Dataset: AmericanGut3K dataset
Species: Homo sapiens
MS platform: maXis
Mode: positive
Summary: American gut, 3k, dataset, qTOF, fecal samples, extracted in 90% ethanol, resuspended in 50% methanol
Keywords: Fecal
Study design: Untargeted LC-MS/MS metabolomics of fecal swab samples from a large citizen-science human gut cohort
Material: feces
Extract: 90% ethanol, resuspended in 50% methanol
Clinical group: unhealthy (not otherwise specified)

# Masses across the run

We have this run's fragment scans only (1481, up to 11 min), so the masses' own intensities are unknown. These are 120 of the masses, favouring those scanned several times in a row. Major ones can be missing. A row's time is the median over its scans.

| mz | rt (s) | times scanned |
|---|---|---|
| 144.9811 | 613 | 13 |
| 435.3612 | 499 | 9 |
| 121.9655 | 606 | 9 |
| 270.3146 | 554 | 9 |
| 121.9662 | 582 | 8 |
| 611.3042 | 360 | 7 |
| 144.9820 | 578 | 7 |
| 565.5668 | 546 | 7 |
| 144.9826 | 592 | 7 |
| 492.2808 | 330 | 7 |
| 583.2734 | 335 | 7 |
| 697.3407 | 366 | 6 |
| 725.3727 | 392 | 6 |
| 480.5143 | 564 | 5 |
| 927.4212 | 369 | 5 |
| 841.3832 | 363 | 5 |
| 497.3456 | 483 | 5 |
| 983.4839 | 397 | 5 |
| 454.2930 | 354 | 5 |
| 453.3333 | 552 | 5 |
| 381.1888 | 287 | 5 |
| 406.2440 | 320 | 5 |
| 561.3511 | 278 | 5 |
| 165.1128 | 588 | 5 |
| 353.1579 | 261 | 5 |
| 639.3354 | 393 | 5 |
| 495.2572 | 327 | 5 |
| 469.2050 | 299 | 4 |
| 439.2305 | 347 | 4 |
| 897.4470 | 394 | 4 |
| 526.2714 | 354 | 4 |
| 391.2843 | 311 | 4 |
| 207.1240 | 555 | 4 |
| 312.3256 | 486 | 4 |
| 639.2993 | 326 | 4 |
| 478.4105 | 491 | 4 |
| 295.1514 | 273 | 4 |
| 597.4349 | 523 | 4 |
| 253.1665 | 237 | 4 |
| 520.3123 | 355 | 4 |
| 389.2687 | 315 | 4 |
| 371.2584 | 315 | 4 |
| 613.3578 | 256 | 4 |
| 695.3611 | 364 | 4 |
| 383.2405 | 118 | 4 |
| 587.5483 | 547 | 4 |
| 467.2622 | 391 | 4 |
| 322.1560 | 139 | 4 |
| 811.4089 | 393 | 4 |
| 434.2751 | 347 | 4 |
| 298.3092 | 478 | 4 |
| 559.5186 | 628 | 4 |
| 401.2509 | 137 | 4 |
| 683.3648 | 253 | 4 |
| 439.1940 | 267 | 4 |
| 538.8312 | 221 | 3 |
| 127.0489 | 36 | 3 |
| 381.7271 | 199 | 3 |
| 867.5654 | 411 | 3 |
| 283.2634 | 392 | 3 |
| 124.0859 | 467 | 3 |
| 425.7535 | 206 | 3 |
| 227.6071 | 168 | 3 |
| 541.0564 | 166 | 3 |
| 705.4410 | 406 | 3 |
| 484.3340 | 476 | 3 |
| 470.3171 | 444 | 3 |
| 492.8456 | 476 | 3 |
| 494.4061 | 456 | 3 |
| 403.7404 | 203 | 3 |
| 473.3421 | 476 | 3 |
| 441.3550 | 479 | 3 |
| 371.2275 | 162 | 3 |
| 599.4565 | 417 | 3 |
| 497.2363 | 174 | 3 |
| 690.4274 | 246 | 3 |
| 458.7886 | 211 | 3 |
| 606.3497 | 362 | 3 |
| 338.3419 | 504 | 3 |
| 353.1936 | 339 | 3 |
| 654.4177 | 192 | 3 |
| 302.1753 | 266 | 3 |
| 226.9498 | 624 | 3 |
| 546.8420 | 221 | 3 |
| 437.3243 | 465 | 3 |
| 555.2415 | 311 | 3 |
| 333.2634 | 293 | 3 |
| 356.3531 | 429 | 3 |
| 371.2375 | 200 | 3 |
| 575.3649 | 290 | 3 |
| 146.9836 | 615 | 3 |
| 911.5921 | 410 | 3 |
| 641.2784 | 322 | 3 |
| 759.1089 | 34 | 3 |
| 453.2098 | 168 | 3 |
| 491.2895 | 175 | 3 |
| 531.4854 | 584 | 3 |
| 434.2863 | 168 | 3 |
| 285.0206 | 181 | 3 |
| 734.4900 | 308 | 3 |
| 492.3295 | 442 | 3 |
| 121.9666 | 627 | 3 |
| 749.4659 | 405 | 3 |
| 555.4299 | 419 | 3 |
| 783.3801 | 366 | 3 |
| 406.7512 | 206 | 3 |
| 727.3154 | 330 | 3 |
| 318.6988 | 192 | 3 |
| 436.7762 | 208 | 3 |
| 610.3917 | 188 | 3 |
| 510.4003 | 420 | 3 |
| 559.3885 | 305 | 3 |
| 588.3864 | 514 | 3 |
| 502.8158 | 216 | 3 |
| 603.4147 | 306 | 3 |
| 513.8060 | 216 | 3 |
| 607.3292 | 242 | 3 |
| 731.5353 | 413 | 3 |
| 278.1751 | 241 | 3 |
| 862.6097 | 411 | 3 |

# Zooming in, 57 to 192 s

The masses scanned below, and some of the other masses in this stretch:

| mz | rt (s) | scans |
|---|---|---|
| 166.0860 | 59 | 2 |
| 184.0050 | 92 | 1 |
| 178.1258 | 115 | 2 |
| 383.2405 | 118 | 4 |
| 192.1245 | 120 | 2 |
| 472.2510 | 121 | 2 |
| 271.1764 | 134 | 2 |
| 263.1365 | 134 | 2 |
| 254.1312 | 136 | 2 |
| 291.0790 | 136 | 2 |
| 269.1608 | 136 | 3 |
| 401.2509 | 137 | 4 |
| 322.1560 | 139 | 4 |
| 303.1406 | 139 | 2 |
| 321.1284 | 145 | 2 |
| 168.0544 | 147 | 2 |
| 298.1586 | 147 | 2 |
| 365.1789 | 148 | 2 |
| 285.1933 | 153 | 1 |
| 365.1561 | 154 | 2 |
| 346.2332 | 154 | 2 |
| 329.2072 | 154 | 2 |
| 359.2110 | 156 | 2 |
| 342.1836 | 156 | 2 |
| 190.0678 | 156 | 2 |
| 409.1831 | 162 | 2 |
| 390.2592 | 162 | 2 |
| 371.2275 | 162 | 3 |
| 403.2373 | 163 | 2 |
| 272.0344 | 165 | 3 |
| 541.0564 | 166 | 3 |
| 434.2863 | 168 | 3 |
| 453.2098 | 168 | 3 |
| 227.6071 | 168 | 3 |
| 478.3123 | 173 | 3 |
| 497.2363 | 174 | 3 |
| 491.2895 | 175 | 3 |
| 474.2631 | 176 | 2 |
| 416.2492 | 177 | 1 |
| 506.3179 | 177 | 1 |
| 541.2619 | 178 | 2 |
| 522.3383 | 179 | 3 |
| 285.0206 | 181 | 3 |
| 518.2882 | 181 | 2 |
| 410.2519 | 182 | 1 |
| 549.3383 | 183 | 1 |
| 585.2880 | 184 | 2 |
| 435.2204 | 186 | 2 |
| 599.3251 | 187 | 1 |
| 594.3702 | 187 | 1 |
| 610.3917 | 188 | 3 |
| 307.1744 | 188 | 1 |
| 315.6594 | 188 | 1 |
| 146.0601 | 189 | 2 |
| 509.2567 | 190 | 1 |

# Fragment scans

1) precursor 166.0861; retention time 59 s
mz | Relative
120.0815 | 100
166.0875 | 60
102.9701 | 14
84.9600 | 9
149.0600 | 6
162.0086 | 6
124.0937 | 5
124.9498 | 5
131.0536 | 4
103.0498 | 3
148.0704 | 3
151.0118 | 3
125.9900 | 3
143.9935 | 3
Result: Mass differences fit CH2O2 to 120.0815. Ranked ion formulas (unconfirmed): C9H12NO2+, score 0.82. Top candidate: [M+H]+ of C9H11NO2. If C9H12NO2+: assigned product ions: 149.0600 C9H9O2+, 120.0815 C8H10N+. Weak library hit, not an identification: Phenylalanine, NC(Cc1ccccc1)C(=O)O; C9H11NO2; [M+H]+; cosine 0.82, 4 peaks.

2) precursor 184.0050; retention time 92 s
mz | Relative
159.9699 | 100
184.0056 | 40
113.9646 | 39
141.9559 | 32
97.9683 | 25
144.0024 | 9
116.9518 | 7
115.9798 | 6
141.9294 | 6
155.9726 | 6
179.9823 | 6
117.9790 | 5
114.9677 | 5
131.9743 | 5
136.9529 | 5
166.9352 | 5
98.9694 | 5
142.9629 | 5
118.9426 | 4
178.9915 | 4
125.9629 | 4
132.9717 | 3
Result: Reads as inorganic or metal-containing ion. A better scan would help confirm this.

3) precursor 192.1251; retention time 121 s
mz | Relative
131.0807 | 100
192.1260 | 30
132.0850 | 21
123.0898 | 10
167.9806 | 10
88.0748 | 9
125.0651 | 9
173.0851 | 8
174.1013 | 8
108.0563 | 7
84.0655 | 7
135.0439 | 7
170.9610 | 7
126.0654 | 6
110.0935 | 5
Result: Not annotated.

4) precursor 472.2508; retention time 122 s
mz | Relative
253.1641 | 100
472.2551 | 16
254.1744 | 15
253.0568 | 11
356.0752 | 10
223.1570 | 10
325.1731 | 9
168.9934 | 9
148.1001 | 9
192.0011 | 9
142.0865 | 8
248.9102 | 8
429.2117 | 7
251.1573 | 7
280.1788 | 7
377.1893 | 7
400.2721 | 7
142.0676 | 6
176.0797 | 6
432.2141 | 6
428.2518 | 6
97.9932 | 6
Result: Low-mass fragments fit 142.0865 C7H12NO2+.

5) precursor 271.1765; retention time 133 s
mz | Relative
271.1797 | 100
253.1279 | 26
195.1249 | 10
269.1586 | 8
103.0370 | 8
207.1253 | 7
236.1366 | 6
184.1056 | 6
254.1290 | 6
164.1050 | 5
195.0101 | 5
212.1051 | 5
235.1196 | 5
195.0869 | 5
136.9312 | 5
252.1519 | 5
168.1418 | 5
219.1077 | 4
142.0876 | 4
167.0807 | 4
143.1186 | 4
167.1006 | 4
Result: Low-mass fragments fit 143.1186 C7H15N2O+.

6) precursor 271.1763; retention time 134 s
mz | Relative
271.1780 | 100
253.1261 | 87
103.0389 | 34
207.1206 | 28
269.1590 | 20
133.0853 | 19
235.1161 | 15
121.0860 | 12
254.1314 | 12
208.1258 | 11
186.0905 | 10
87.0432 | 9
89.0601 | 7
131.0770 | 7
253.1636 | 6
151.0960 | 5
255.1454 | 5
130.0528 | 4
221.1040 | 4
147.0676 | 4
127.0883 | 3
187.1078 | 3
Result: Low-mass fragments fit 121.0860 C5H13O3+.

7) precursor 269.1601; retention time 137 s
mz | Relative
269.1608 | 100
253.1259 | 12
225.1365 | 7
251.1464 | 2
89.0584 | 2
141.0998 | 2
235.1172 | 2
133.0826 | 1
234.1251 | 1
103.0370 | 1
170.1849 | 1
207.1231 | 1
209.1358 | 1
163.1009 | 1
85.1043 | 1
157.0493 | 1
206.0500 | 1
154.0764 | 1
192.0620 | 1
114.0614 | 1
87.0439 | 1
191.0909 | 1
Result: No annotation.

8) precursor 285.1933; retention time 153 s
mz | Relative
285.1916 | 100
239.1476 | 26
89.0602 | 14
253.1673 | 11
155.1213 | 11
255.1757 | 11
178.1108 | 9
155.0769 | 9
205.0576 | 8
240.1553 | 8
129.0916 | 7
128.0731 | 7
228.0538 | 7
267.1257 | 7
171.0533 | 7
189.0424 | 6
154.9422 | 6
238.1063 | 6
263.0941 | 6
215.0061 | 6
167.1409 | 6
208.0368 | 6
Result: Mass differences fit CH4O to 253.1673.

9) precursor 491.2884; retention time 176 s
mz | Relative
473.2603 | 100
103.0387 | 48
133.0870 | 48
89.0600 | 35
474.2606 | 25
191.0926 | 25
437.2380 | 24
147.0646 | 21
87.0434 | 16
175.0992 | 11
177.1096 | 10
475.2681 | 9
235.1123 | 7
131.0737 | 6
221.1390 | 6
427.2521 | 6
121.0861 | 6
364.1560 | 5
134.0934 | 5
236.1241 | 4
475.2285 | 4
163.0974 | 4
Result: Ion formula probably C28H44O5P+. This spectrum alone may not be enough to confirm it.

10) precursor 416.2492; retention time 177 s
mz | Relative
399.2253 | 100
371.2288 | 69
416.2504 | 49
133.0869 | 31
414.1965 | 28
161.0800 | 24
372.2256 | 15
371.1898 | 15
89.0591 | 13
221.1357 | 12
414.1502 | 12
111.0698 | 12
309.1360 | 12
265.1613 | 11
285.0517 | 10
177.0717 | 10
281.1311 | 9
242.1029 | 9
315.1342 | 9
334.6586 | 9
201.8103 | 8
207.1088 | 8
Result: Mass differences fit CH3NO to 371.2288, C2H7N to 371.1898. Low-mass fragments fit 89.0591 C4H9O2+.

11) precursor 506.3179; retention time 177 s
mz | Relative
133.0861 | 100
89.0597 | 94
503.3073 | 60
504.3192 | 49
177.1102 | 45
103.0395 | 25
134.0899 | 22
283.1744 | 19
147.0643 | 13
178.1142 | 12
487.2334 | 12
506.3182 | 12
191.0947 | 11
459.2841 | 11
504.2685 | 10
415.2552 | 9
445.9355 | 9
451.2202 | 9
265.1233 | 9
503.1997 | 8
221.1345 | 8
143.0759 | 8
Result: Ion C21H48NO12+, likely [M+NH4]+ of C21H44O12; structure open. A better scan would help confirm this.
Annotated peaks:
- 506.3182 C21H48NO12+ precursor
- 283.1744 C12H27O7+
- 265.1233 C18H17O2+
- 191.0947 C11H13NO2+•
- 147.0643 C6H11O4+
- 133.0861 C6H13O3+
- 103.0395 C4H7O3+
- 89.0597 C4H9O2+

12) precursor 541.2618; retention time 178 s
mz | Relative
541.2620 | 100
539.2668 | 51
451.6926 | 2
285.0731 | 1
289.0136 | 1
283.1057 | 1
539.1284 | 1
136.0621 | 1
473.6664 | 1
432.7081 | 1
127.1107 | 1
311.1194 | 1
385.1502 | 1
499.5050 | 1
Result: Ion formula probably C22H46KO12+. A better scan would help confirm this.

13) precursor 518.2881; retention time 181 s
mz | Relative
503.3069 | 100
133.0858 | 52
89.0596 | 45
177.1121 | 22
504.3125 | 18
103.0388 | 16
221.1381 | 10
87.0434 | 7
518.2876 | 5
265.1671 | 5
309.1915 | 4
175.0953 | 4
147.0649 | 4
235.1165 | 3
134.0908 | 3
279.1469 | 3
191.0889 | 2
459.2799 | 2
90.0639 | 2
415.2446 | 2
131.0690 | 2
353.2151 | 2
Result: Low-mass fragments fit 103.0388 C4H7O3+, 89.0596 C4H9O2+, 87.0434 C4H7O2+. Often a marker: 89.0596 (polyethylene glycol unit); isomers are possible.

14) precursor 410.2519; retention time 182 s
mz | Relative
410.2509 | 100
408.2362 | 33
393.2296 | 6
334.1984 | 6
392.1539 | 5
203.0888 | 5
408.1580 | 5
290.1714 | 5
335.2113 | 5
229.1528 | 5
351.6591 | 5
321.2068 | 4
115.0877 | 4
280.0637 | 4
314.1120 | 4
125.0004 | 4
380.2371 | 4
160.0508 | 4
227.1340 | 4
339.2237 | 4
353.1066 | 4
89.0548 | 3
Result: No confident match or formula.

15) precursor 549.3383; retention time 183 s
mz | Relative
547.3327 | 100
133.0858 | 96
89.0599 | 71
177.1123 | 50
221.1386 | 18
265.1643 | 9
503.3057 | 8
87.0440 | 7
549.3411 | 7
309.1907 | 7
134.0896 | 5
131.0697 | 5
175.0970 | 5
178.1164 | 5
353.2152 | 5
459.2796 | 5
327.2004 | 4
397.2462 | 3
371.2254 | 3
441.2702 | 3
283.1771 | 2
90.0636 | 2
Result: Low-mass fragments fit 89.0599 C4H9O2+, 87.0440 C4H7O2+. Often a marker: 89.0599 (polyethylene glycol unit); isomers are possible.

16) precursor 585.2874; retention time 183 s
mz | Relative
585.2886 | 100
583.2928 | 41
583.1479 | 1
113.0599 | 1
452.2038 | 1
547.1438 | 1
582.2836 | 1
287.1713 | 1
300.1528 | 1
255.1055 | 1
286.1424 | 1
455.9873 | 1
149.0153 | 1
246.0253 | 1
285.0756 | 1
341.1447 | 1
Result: Ion formula probably C24H50KO13+. A better scan would help confirm this.

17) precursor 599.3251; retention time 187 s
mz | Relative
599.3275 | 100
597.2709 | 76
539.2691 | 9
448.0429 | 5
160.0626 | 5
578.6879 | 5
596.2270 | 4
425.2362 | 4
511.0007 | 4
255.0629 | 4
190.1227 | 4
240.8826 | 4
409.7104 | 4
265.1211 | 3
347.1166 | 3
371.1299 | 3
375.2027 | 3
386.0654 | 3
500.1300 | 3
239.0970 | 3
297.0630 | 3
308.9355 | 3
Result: Ion formula probably C25H52NaO14+. Another ion of the same compound would help confirm this.

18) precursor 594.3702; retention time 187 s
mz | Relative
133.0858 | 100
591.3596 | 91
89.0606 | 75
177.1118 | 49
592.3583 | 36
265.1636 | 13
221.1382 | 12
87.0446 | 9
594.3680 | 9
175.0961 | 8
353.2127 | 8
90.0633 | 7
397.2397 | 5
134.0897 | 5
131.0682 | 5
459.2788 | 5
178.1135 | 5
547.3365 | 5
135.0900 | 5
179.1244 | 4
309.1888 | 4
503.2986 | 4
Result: Ion C25H56NO14+, likely [M+NH4]+ of C25H52O14; structure open. Likely class: Organooxygen compounds.
Annotated peaks:
- 594.3680 C25H56NO14+ precursor
- 459.2788 C20H43O11+ (loss of C5H13NO3)
- 309.1888 C14H29O7+
- 265.1636 C12H25O6+
- 221.1382 C10H21O5+
- 177.1118 C8H17O4+
- 175.0961 C8H15O4+
- 133.0858 C6H13O3+
- 89.0606 C4H9O2+
- 87.0446 C4H7O2+
Chance of each structure for C25H52O14 [M+NH4]+:
- OCCOCCOCCOCCOCCOCCOCCOCCOCCOCCOCCOCCOCO (in silico): 8%
- OCCOCCOCCOCCOCCOCCOCCOCCOCCOCCOCCOCC(O)CO (in silico): 5%
- other: 87%

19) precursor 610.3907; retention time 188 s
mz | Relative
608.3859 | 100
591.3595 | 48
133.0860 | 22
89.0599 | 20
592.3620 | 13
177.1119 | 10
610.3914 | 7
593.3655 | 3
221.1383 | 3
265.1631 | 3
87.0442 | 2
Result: Low-mass fragments fit 133.0860 C6H13O3+, 89.0599 C4H9O2+. Often a marker: 133.0860 (polyethylene glycol unit), 89.0599 (polyethylene glycol unit); isomers are possible.

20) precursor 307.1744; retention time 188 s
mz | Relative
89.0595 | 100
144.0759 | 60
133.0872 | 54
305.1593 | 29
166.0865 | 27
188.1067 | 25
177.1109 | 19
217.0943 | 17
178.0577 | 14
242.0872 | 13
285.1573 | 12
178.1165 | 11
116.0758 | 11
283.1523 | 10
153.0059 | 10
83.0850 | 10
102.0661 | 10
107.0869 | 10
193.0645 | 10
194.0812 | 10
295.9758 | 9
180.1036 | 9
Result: Low-mass fragments fit 144.0759 C5H10N3O2+, 89.0595 C4H9O2+, 83.0850 C6H11+. Often a marker: 89.0595 (polyethylene glycol unit); isomers are possible.

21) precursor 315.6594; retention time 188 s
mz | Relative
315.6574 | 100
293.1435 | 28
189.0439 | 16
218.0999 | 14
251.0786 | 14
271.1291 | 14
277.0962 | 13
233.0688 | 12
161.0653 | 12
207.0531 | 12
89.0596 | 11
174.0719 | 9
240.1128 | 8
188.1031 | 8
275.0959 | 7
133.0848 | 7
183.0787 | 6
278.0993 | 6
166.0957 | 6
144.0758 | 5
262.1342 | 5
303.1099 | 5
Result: Low-mass fragments fit 89.0596 C4H9O2+. Often a marker: 89.0596 (polyethylene glycol unit); isomers are possible.

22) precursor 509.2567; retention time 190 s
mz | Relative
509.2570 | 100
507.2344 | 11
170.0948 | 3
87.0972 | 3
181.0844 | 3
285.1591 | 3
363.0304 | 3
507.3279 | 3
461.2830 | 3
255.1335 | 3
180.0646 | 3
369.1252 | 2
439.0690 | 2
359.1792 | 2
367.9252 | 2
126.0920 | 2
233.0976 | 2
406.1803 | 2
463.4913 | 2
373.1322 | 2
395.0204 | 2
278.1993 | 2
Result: Ion formula probably C21H42NaO12+. Another ion of the same compound would help confirm this.

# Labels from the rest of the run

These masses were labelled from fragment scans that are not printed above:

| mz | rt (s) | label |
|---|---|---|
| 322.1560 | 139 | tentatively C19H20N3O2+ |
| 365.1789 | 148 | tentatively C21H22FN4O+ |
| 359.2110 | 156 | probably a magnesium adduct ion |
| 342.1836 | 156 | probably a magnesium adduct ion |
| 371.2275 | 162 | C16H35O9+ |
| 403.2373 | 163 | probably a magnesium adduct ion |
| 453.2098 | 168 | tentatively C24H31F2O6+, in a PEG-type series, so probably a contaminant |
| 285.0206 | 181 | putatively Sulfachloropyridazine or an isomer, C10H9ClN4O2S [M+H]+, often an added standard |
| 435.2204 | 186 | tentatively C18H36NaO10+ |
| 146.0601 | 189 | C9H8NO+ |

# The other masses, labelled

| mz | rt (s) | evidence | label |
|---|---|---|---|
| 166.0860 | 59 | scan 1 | unlabelled |
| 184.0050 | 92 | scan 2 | probably an inorganic or metal-containing ion |
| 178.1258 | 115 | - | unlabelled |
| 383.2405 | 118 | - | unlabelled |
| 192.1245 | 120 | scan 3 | unlabelled |
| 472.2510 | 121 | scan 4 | unlabelled |
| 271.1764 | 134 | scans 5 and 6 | unlabelled |
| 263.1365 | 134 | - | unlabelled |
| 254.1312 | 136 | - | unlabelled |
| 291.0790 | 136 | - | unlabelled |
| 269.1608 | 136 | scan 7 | unlabelled |
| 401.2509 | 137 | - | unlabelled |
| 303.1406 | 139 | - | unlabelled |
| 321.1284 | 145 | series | likely a PEG-type polymer or detergent, one of a series with steps of C2H4O |
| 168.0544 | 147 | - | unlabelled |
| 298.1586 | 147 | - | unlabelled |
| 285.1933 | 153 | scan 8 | unlabelled |
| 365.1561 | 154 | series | likely a PEG-type polymer or detergent, one of a series with steps of C2H4O |
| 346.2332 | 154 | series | likely a PEG-type polymer or detergent, one of a series with steps of C2H4O |
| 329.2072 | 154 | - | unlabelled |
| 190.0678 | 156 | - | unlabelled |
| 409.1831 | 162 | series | likely a PEG-type polymer or detergent, one of a series with steps of C2H4O |
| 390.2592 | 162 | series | likely a PEG-type polymer or detergent, one of a series with steps of C2H4O |
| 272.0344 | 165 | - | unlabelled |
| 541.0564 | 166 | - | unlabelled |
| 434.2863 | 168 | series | likely a PEG-type polymer or detergent, one of a series with steps of C2H4O |
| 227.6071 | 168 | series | likely a PEG-type polymer or detergent, one of a series with steps of C2H4O |
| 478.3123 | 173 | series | likely a PEG-type polymer or detergent, one of a series with steps of C2H4O |
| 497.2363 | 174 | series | likely a PEG-type polymer or detergent, one of a series with steps of C2H4O |
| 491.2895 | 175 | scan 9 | tentatively C28H44O5P+ |
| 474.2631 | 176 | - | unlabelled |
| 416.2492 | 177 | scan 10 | unlabelled |
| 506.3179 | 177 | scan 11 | probably C21H44O12 [M+NH4]+ |
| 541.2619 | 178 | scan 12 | tentatively C22H46KO12+, in a PEG-type series, so probably a contaminant |
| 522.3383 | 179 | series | likely a PEG-type polymer or detergent, one of a series with steps of C2H4O |
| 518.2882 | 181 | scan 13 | unlabelled |
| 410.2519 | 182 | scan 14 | unlabelled |
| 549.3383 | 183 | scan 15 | unlabelled |
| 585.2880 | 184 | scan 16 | tentatively C24H50KO13+, in a PEG-type series, so probably a contaminant |
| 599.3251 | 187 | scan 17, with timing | probably [M+Na]+ of the molecule that gives 594.3702 (C25H52O14) |
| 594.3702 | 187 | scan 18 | probably C25H52O14 [M+NH4]+ |
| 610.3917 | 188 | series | likely a PEG-type polymer or detergent, one of a series with steps of C2H4O |
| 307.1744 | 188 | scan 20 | unlabelled |
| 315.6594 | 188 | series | likely a PEG-type polymer or detergent, one of a series with steps of C2H4O |
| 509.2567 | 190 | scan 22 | tentatively C21H42NaO12+ |

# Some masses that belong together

- At 187 s, 2 masses probably come from one molecule, C25H52O14: 594.3702 [M+NH4]+ and 599.3251 [M+Na]+.